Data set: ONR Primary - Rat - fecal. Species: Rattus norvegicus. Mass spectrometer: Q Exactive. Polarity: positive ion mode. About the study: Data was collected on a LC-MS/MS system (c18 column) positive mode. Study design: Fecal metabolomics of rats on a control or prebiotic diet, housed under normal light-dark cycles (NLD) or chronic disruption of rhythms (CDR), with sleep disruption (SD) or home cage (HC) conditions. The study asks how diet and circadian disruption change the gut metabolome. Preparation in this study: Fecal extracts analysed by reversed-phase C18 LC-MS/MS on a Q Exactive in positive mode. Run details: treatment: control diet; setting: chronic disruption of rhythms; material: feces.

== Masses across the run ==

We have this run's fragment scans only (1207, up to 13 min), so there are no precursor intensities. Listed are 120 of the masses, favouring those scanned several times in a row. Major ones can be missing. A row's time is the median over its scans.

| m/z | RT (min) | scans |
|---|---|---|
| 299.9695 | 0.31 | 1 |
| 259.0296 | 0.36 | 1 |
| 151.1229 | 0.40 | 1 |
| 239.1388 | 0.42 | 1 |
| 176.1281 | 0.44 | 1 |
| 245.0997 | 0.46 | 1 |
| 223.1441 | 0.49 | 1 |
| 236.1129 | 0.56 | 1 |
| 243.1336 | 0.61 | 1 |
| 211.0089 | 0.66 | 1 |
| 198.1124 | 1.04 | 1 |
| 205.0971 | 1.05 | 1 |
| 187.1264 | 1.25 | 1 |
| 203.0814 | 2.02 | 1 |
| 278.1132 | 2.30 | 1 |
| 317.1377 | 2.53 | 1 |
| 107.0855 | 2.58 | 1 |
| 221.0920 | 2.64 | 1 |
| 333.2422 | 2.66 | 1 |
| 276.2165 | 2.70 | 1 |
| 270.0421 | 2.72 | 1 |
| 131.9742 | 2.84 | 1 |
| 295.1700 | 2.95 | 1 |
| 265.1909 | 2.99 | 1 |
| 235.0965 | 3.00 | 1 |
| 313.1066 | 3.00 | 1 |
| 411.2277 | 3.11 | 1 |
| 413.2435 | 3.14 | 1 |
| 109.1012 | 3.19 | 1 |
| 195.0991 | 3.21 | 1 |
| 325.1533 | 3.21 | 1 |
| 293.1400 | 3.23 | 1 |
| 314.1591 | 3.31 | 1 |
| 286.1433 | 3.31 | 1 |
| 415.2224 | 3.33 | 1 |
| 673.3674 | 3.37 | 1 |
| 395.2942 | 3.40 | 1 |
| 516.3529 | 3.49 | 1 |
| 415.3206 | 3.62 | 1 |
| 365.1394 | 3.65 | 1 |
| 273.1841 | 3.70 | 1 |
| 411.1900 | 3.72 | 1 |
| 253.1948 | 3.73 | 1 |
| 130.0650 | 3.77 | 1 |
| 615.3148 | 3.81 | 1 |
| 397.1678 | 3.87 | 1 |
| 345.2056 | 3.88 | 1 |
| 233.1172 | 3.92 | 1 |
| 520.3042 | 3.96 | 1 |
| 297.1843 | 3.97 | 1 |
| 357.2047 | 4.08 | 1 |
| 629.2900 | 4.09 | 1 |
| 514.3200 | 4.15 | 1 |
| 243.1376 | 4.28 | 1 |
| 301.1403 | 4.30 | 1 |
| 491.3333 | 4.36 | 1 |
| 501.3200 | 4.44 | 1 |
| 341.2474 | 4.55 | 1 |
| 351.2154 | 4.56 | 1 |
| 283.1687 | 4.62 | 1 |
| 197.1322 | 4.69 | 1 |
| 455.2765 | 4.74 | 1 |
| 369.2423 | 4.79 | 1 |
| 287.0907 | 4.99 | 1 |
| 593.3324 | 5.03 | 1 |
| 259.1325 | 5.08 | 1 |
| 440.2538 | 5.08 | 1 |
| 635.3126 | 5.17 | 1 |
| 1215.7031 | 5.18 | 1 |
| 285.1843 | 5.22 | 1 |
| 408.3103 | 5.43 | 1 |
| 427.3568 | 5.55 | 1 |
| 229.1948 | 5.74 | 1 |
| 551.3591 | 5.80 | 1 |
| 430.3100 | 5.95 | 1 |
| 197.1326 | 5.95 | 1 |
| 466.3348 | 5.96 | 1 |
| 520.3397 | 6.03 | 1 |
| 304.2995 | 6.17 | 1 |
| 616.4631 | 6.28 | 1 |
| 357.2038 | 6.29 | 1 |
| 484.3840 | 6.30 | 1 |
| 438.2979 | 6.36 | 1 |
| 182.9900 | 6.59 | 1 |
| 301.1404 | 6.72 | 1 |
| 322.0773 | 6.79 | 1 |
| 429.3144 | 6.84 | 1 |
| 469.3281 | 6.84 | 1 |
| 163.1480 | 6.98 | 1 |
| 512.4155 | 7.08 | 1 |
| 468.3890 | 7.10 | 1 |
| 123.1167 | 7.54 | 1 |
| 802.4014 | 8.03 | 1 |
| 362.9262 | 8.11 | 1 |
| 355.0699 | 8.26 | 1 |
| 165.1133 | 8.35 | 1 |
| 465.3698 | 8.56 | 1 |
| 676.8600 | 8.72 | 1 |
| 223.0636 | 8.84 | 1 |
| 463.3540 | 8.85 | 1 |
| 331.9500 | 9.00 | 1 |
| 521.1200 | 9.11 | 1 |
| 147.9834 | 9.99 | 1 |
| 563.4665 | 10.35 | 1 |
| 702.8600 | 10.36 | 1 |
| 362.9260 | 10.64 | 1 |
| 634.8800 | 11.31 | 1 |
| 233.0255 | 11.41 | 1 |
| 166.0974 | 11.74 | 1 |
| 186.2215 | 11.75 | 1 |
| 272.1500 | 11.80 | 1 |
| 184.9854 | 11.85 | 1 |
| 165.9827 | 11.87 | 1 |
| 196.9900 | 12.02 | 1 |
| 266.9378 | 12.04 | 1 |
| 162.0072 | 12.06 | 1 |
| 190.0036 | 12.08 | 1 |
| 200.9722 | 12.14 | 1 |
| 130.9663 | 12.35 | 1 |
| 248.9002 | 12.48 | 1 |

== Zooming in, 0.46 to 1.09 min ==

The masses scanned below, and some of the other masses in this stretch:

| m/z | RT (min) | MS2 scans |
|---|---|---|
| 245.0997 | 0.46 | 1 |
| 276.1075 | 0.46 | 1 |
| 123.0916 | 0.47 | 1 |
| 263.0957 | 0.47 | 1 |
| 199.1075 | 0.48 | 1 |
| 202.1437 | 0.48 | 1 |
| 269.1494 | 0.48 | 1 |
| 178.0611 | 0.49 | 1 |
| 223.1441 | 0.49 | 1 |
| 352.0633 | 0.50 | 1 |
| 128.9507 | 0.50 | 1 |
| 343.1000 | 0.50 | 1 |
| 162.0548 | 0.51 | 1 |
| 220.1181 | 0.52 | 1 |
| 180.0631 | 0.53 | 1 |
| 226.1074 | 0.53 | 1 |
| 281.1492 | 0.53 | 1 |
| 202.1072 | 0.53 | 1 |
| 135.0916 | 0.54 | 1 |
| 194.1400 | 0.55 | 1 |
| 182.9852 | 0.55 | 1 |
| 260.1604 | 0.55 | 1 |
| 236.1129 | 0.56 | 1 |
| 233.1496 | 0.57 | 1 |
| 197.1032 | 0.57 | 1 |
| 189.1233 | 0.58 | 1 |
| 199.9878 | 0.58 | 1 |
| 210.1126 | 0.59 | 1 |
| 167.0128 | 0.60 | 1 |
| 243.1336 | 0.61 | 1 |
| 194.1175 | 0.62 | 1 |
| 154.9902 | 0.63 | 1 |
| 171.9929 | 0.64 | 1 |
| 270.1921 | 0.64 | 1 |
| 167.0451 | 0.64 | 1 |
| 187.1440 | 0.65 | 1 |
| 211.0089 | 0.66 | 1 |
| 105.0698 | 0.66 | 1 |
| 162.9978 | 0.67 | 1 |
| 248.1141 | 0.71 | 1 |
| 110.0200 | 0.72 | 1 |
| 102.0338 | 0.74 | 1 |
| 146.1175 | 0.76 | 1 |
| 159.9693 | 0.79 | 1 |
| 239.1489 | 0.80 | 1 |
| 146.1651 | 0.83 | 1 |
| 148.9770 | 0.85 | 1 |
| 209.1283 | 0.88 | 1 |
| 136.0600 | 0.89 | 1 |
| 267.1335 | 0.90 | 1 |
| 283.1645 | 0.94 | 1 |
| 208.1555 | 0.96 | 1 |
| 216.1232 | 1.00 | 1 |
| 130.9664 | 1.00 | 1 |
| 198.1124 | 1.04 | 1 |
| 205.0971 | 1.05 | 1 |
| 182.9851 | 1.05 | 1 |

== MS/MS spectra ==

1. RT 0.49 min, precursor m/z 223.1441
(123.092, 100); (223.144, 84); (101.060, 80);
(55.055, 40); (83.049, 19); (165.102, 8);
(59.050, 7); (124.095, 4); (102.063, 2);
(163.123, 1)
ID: Ion formula probably C12H19N2O2+. Estimated probability 0.84.
Assigned peaks:
m/z 55.055 C4H7+
m/z 59.050 C3H7O+
m/z 83.049 C5H7O+
m/z 101.060 C5H9O2+
m/z 123.092 C7H11N2+
m/z 165.102 C9H13N2O+ (C3H6O lost)
m/z 223.144 C12H19N2O2+ precursor

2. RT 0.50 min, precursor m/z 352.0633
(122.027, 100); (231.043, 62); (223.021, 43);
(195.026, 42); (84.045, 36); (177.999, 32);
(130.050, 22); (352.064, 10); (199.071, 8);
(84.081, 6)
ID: Ion formula C11H18N3O6S2+; adduct and structure open. Estimated probability 0.99. Class: Carboxylic acids and derivatives.
Assigned peaks:
m/z 84.045 C4H6NO+
m/z 84.081 C5H10N+
m/z 122.027 C3H8NO2S+
m/z 130.050 C5H8NO3+
m/z 177.999 C5H8NO2S2+
m/z 195.026 C5H11N2O2S2+
m/z 199.071 C8H11N2O4+
m/z 223.021 C6H11N2O3S2+
m/z 231.043 C8H11N2O4S+
m/z 352.064 C11H18N3O6S2+ precursor
Possible structures (probability):
NC(CCC(=O)NC(CSSCC(N)C(=O)O)C(=O)O)C(=O)O as [M+H-H2O]+, p=19%
NC(CCC(=O)NC1CSSCC(C(=O)O)NC1=O)C(=O)O as [M+H]+, p=8%
other, p=73%

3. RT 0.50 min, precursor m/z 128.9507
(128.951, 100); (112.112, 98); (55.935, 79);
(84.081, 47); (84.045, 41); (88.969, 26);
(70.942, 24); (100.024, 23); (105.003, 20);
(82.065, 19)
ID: Unknown.

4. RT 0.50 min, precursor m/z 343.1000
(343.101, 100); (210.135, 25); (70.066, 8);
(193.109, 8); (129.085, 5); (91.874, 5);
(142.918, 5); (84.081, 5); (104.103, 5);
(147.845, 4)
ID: Fragments with one fitting formula: 84.081 C5H10N+, 70.066 C4H8N+.

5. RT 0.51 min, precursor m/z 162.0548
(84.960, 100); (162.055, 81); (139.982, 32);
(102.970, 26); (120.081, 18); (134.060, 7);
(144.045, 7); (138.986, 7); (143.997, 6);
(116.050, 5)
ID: Ion formula probably C9H8NO2+. Much of the strong signal is not assigned to this ion.

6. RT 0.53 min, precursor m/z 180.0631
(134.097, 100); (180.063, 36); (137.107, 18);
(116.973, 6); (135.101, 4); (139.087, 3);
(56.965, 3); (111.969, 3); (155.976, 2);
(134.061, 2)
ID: Ion formula C7H11NNaO3+; adduct and structure open. This ion alone may not settle the call. Much of the strong signal is not assigned to this ion.

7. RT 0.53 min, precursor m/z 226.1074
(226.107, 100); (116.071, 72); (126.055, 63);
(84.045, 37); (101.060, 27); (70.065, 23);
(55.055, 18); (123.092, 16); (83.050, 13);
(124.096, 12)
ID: Likely formula C11H15NO4 ([M+H]+, ion C11H16NO4+). Estimated probability 0.86.
Assigned peaks:
m/z 55.055 C4H7+
m/z 70.065 C4H8N+
m/z 83.050 C5H7O+
m/z 84.045 C4H6NO+
m/z 101.060 C5H9O2+
m/z 116.071 C5H10NO2+
m/z 126.055 C6H8NO2+
m/z 226.107 C11H16NO4+ precursor
Possible structures for C11H15NO4 [M+H]+ (probability):
5-(3-hydroxy-2-methyl-4-oxo-1-pyridinyl)pentanoic acid, Cc1c(O)c(=O)ccn1CCCCC(=O)O, p=9%
Cc1cc(O)cc(=O)n1CCCCC(=O)O (in silico), p=5%
other, p=86%

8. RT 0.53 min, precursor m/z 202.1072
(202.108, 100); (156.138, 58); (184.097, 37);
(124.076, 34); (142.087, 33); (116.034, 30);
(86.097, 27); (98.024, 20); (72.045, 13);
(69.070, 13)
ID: Likely pantothenic acid, CC(C)(CO)C(O)C(=O)NCCC(=O)O (C9H17NO5, [M+H-H2O]+). Estimated probability 0.84. Class: Organooxygen compounds.
Assigned peaks:
m/z 69.070 C5H9+
m/z 72.045 C3H6NO+
m/z 86.097 C5H12N+
m/z 98.024 C4H4NO2+
m/z 116.034 C4H6NO3+ (*C(=O)NCCC(=O)O)
m/z 124.076 C7H10NO+ (C2H6O3 lost)
m/z 142.087 C7H12NO2+ (C2H4O2 lost)
m/z 184.097 C9H14NO3+ (H2O lost)
m/z 202.108 C9H16NO4+ precursor
Possible structures for C9H17NO5 [M+H-H2O]+ (probability):
pantothenic acid, CC(C)(CO)C(O)C(=O)NCCC(=O)O, p=84%
other, p=16%

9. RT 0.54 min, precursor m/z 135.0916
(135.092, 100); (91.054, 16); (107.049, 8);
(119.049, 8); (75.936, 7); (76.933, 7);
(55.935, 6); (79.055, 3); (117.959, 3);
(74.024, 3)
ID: Ion formula C8H11N2+; adduct and structure open.

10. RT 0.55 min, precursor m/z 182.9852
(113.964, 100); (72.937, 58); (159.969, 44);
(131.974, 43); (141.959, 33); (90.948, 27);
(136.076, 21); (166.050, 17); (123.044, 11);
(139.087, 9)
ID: Likely iron adduct ion: FeC5H7N2O2+. Estimated probability 0.94.

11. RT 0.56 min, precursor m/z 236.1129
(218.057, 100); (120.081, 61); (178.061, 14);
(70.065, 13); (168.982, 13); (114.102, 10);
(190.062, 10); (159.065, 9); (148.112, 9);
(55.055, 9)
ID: Ion formula probably C9H18NO6+. A better scan would help confirm this.

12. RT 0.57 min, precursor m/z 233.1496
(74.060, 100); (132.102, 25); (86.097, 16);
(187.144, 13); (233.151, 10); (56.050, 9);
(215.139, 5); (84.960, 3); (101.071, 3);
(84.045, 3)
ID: Likely formula C10H20N2O4 ([M+H]+, ion C10H21N2O4+). Estimated probability 0.99. Class: Carboxylic acids and derivatives.
Assigned peaks:
m/z 56.050 C3H6N+
m/z 74.060 C3H8NO+
m/z 86.097 C5H12N+
m/z 132.102 C6H14NO2+
m/z 187.144 C9H19N2O2+ (CH2O2 lost)
m/z 215.139 C10H19N2O3+ (H2O lost)
m/z 233.151 C10H21N2O4+ precursor

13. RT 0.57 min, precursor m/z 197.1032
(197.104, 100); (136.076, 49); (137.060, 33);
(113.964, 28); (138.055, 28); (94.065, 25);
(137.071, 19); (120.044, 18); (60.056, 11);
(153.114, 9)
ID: Ion formula C8H13N4O2+; adduct and structure open.

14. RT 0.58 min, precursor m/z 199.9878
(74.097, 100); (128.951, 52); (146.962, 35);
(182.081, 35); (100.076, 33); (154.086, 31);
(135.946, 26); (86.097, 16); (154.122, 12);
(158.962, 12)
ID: Likely inorganic or metal-containing ion. A better scan would help confirm this. Estimated probability 0.78.

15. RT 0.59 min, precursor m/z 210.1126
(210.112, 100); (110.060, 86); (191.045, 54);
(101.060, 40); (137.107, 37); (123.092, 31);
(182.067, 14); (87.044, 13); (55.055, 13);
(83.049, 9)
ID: Ion formula probably C11H16NO3+. Estimated probability 0.70.
Assigned peaks:
m/z 55.055 C4H7+
m/z 83.049 C5H7O+
m/z 87.044 C4H7O2+
m/z 101.060 C5H9O2+
m/z 110.060 C6H8NO+
m/z 210.112 C11H16NO3+ precursor
Possible structures for C11H15NO3 [M+H]+ (probability):
5-hydroxy-N-(2-hydroxyphenyl)pentanamide, O=C(CCCCO)Nc1ccccc1O, p=14%
5-hydroxy-N-(4-hydroxyphenyl)pentanamide, O=C(CCCCO)Nc1ccc(O)cc1, p=5%
5-(4-aminophenoxy)pentanoic acid, Nc1ccc(OCCCCC(=O)O)cc1, p=5%
other, p=76%

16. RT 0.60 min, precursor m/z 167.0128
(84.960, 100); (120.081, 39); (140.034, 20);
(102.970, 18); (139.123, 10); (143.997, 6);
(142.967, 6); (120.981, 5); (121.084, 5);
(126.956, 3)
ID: Likely calcium adduct ion: CaC5H7N2O2+. Estimated probability 0.86.

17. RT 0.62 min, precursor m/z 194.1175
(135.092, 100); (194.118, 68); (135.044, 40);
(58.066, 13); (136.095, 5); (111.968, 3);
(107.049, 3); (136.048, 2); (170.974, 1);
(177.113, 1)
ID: Ion formula probably C11H16NO2+.

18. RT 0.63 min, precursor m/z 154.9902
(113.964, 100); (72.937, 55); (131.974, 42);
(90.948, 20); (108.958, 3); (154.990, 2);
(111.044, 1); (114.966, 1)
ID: Likely inorganic or metal-containing ion. Estimated probability 0.80.

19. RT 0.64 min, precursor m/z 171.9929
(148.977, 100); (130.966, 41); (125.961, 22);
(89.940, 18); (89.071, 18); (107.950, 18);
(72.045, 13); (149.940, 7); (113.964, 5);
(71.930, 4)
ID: Likely inorganic or metal-containing ion. Estimated probability 0.80.

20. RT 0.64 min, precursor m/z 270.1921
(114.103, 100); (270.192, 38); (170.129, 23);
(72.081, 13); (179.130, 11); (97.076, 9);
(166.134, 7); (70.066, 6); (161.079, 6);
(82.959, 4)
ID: Ion formula probably C12H24N5O2+. Estimated probability 0.79. Class: Carboxylic acids and derivatives.
Assigned peaks:
m/z 70.066 C4H8N+
m/z 72.081 C4H10N+
m/z 97.076 C5H9N2+
m/z 114.103 C5H12N3+
m/z 166.134 C9H16N3+
m/z 170.129 C8H16N3O+
m/z 179.130 C9H15N4+ (C3H9NO2 lost)
m/z 270.192 C12H24N5O2+ precursor

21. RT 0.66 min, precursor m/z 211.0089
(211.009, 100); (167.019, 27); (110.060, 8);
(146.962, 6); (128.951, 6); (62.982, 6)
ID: Neutral losses: CO2 to 167.019.

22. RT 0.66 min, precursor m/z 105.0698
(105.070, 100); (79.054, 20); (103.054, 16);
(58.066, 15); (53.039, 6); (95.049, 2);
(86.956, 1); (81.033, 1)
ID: Ion formula C8H9+; adduct and structure open.

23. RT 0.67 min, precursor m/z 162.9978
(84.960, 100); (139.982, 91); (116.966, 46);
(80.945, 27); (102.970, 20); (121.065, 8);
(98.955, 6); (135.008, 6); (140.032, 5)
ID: Likely inorganic or metal-containing ion. A better scan would help confirm this. Estimated probability 0.77.

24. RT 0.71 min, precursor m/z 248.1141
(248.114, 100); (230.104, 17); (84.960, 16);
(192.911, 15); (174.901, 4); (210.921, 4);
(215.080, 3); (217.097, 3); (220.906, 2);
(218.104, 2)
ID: Neutral losses: H2O to 230.104, CH2O to 218.104.

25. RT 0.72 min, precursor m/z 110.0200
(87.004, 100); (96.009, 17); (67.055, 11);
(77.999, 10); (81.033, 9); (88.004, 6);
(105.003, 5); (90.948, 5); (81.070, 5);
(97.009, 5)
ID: Likely inorganic or metal-containing ion. A better scan would help confirm this. Estimated probability 0.90.

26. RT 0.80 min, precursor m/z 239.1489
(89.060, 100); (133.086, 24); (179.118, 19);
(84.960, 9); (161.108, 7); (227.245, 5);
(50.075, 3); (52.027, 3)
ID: Likely pentaethylene glycol, OCCOCCOCCOCCOCCO (C10H22O6, [M+H]+). Estimated probability 0.72.
Assigned peaks:
m/z 89.060 C4H9O2+ (*CCOCCO)
m/z 133.086 C6H13O3+ (*CCOCCOCCO)
Possible structures for C10H22O6 [M+H]+ (probability):
pentaethylene glycol, OCCOCCOCCOCCOCCO, p=72%
other, p=28%

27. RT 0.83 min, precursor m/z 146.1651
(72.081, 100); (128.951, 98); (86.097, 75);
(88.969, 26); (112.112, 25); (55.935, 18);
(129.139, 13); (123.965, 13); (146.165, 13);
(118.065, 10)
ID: Likely spermidine, NCCCCNCCCN (C7H19N3, [M+H]+). Estimated probability 0.89. Class: Organonitrogen compounds.
Assigned peaks:
m/z 72.081 C4H10N+ (*CCCCN)
m/z 86.097 C5H12N+ (C2H8N2 lost)
m/z 129.139 C7H17N2+ (NH3 lost)
m/z 146.165 C7H20N3+ precursor
Possible structures for C7H19N3 [M+H]+ (probability):
spermidine, NCCCCNCCCN, p=89%
other, p=11%

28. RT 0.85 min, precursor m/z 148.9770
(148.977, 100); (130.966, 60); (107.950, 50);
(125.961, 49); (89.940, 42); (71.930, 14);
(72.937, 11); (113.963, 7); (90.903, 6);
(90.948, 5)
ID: Likely inorganic or metal-containing ion. Estimated probability 0.80.

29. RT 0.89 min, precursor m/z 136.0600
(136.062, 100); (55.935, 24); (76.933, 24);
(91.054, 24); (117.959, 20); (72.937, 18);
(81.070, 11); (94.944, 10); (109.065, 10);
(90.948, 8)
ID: Ion formula probably C4H10NO4+. May be an in-source fragment.

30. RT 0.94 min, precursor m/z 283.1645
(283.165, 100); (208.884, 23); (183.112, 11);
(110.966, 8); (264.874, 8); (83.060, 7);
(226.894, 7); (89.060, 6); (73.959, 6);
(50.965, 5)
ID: Fragments with one fitting formula: 89.060 C4H9O2+, 83.060 C4H7N2+.

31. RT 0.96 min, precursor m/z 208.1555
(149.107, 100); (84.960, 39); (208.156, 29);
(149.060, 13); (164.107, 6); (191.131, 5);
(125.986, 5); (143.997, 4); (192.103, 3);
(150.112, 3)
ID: Ion formula probably C10H18N5+. Estimated probability 0.63.
Assigned peaks:
m/z 149.107 C9H13N2+ (CH5N3 lost)
m/z 208.156 C10H18N5+ precursor

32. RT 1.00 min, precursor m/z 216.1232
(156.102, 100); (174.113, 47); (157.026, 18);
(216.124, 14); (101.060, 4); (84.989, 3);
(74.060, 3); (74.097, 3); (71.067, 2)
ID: Likely formula C10H17NO4 ([M+H]+, ion C10H18NO4+). Estimated probability 0.85.
Assigned peaks:
m/z 156.102 C8H14NO2+ (C2H4O2 lost)
m/z 174.113 C8H16NO3+ (C2H2O lost)
m/z 216.124 C10H18NO4+ precursor

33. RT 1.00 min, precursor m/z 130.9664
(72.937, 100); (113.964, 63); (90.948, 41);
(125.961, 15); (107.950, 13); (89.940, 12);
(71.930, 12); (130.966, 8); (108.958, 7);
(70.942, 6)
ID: Likely inorganic or metal-containing ion. Estimated probability 0.80.

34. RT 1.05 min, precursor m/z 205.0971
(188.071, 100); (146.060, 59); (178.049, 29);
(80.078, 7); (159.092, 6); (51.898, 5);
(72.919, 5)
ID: Likely Tryptophan, NC(Cc1c[nH]c2ccccc12)C(=O)O (C11H12N2O2, [M+H]+). Estimated probability 0.80. Class: Indoles and derivatives.
Assigned peaks:
m/z 146.060 C9H8NO+ (C2H5NO lost)
m/z 159.092 C10H11N2+ tryptophan immonium
m/z 188.071 C11H10NO2+ (NH3 lost)
Possible structures for C11H12N2O2 [M+H]+ (probability):
Tryptophan, NC(Cc1c[nH]c2ccccc12)C(=O)O, p=80%
other, p=20%

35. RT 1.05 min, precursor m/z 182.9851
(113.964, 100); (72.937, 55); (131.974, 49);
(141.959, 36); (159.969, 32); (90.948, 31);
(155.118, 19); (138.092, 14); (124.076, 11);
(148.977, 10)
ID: Likely inorganic or metal-containing ion. Estimated probability 0.80.

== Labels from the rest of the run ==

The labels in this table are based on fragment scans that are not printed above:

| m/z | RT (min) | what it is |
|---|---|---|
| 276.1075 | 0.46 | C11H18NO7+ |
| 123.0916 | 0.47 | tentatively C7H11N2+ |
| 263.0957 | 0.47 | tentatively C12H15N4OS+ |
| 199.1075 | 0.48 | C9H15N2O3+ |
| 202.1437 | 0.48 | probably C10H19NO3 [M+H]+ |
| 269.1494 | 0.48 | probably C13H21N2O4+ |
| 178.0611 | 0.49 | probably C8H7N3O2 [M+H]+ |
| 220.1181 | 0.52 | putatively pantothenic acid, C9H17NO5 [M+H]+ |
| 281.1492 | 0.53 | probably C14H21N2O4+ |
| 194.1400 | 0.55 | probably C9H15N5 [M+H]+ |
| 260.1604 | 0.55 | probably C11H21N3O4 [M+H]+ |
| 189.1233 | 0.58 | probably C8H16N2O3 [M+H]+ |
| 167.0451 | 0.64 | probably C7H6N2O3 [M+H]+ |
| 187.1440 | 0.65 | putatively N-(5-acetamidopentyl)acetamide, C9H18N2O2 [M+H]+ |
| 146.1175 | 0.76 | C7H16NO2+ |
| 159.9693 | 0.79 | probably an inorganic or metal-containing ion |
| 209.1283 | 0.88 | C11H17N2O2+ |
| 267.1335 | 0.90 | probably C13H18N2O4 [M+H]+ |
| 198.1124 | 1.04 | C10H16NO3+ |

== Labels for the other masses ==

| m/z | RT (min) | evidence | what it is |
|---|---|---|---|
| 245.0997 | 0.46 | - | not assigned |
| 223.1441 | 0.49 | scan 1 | tentatively C12H19N2O2+ |
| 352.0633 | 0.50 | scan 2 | C11H18N3O6S2+ |
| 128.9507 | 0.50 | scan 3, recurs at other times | not assigned (perhaps background, or a peak's tail) |
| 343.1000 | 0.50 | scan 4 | not assigned |
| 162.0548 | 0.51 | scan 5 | tentatively C9H8NO2+ (the spectrum may be mixed) |
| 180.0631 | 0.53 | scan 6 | probably C7H11NNaO3+ (the spectrum may be mixed) |
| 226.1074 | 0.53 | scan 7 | probably C11H15NO4 [M+H]+ |
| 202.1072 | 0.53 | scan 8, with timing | probably [M+H-H2O]+ of the molecule that gives 220.1181 (putatively pantothenic acid) |
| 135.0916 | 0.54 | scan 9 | probably C8H11N2+ |
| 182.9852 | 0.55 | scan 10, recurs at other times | probably an iron adduct ion (perhaps background, or a peak's tail) |
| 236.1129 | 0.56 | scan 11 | tentatively C9H18NO6+ |
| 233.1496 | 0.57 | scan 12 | probably C10H20N2O4 [M+H]+ |
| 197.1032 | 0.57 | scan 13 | probably C8H13N4O2+ |
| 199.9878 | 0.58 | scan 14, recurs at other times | probably an inorganic or metal-containing ion (perhaps background, or a peak's tail) |
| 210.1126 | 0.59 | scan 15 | tentatively C11H16NO3+ |
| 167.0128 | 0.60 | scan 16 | probably a calcium adduct ion |
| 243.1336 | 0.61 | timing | probably [M+H-NH3]+ of the molecule that gives 260.1604 (C11H21N3O4) |
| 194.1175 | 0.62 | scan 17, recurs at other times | tentatively C11H16NO2+ (perhaps background, or a peak's tail) |
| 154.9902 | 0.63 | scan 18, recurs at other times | probably an inorganic or metal-containing ion (perhaps background, or a peak's tail) |
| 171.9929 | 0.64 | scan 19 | probably an inorganic or metal-containing ion |
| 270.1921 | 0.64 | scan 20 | tentatively C12H24N5O2+ |
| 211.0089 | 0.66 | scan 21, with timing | probably [M+2Na-H]+ of the molecule that gives 167.0451 (C7H6N2O3) |
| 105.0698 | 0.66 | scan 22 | probably C8H9+ |
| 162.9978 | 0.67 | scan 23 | probably an inorganic or metal-containing ion |
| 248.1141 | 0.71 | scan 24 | not assigned |
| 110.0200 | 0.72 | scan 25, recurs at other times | probably an inorganic or metal-containing ion (perhaps background, or a peak's tail) |
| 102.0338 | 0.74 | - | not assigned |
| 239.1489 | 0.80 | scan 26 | likely pentaethylene glycol, C10H22O6 [M+H]+, usually a lab contaminant |
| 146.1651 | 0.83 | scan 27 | likely spermidine, C7H19N3 [M+H]+ |
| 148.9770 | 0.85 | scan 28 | probably an inorganic or metal-containing ion |
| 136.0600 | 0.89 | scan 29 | tentatively C4H10NO4+ |
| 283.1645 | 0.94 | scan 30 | not assigned |
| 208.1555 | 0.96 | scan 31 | tentatively C10H18N5+ |
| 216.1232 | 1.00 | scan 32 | probably C10H17NO4 [M+H]+ |
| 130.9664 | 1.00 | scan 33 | probably an inorganic or metal-containing ion |
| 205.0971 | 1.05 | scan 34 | likely Tryptophan, C11H12N2O2 [M+H]+ |
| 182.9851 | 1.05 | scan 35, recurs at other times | probably an inorganic or metal-containing ion (perhaps background, or a peak's tail) |

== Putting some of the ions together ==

- At 0.52 min, 2 masses probably come from one molecule, putatively pantothenic acid (C9H17NO5): 220.1181 [M+H]+ and 202.1072 [M+H-H2O]+.
- At 0.55 min, 2 masses probably come from one molecule, C11H21N3O4: 260.1604 [M+H]+ and 243.1336 [M+H-NH3]+.
- At 0.64 min, 2 masses probably come from one molecule, C7H6N2O3: 167.0451 [M+H]+ and 211.0089 [M+2Na-H]+.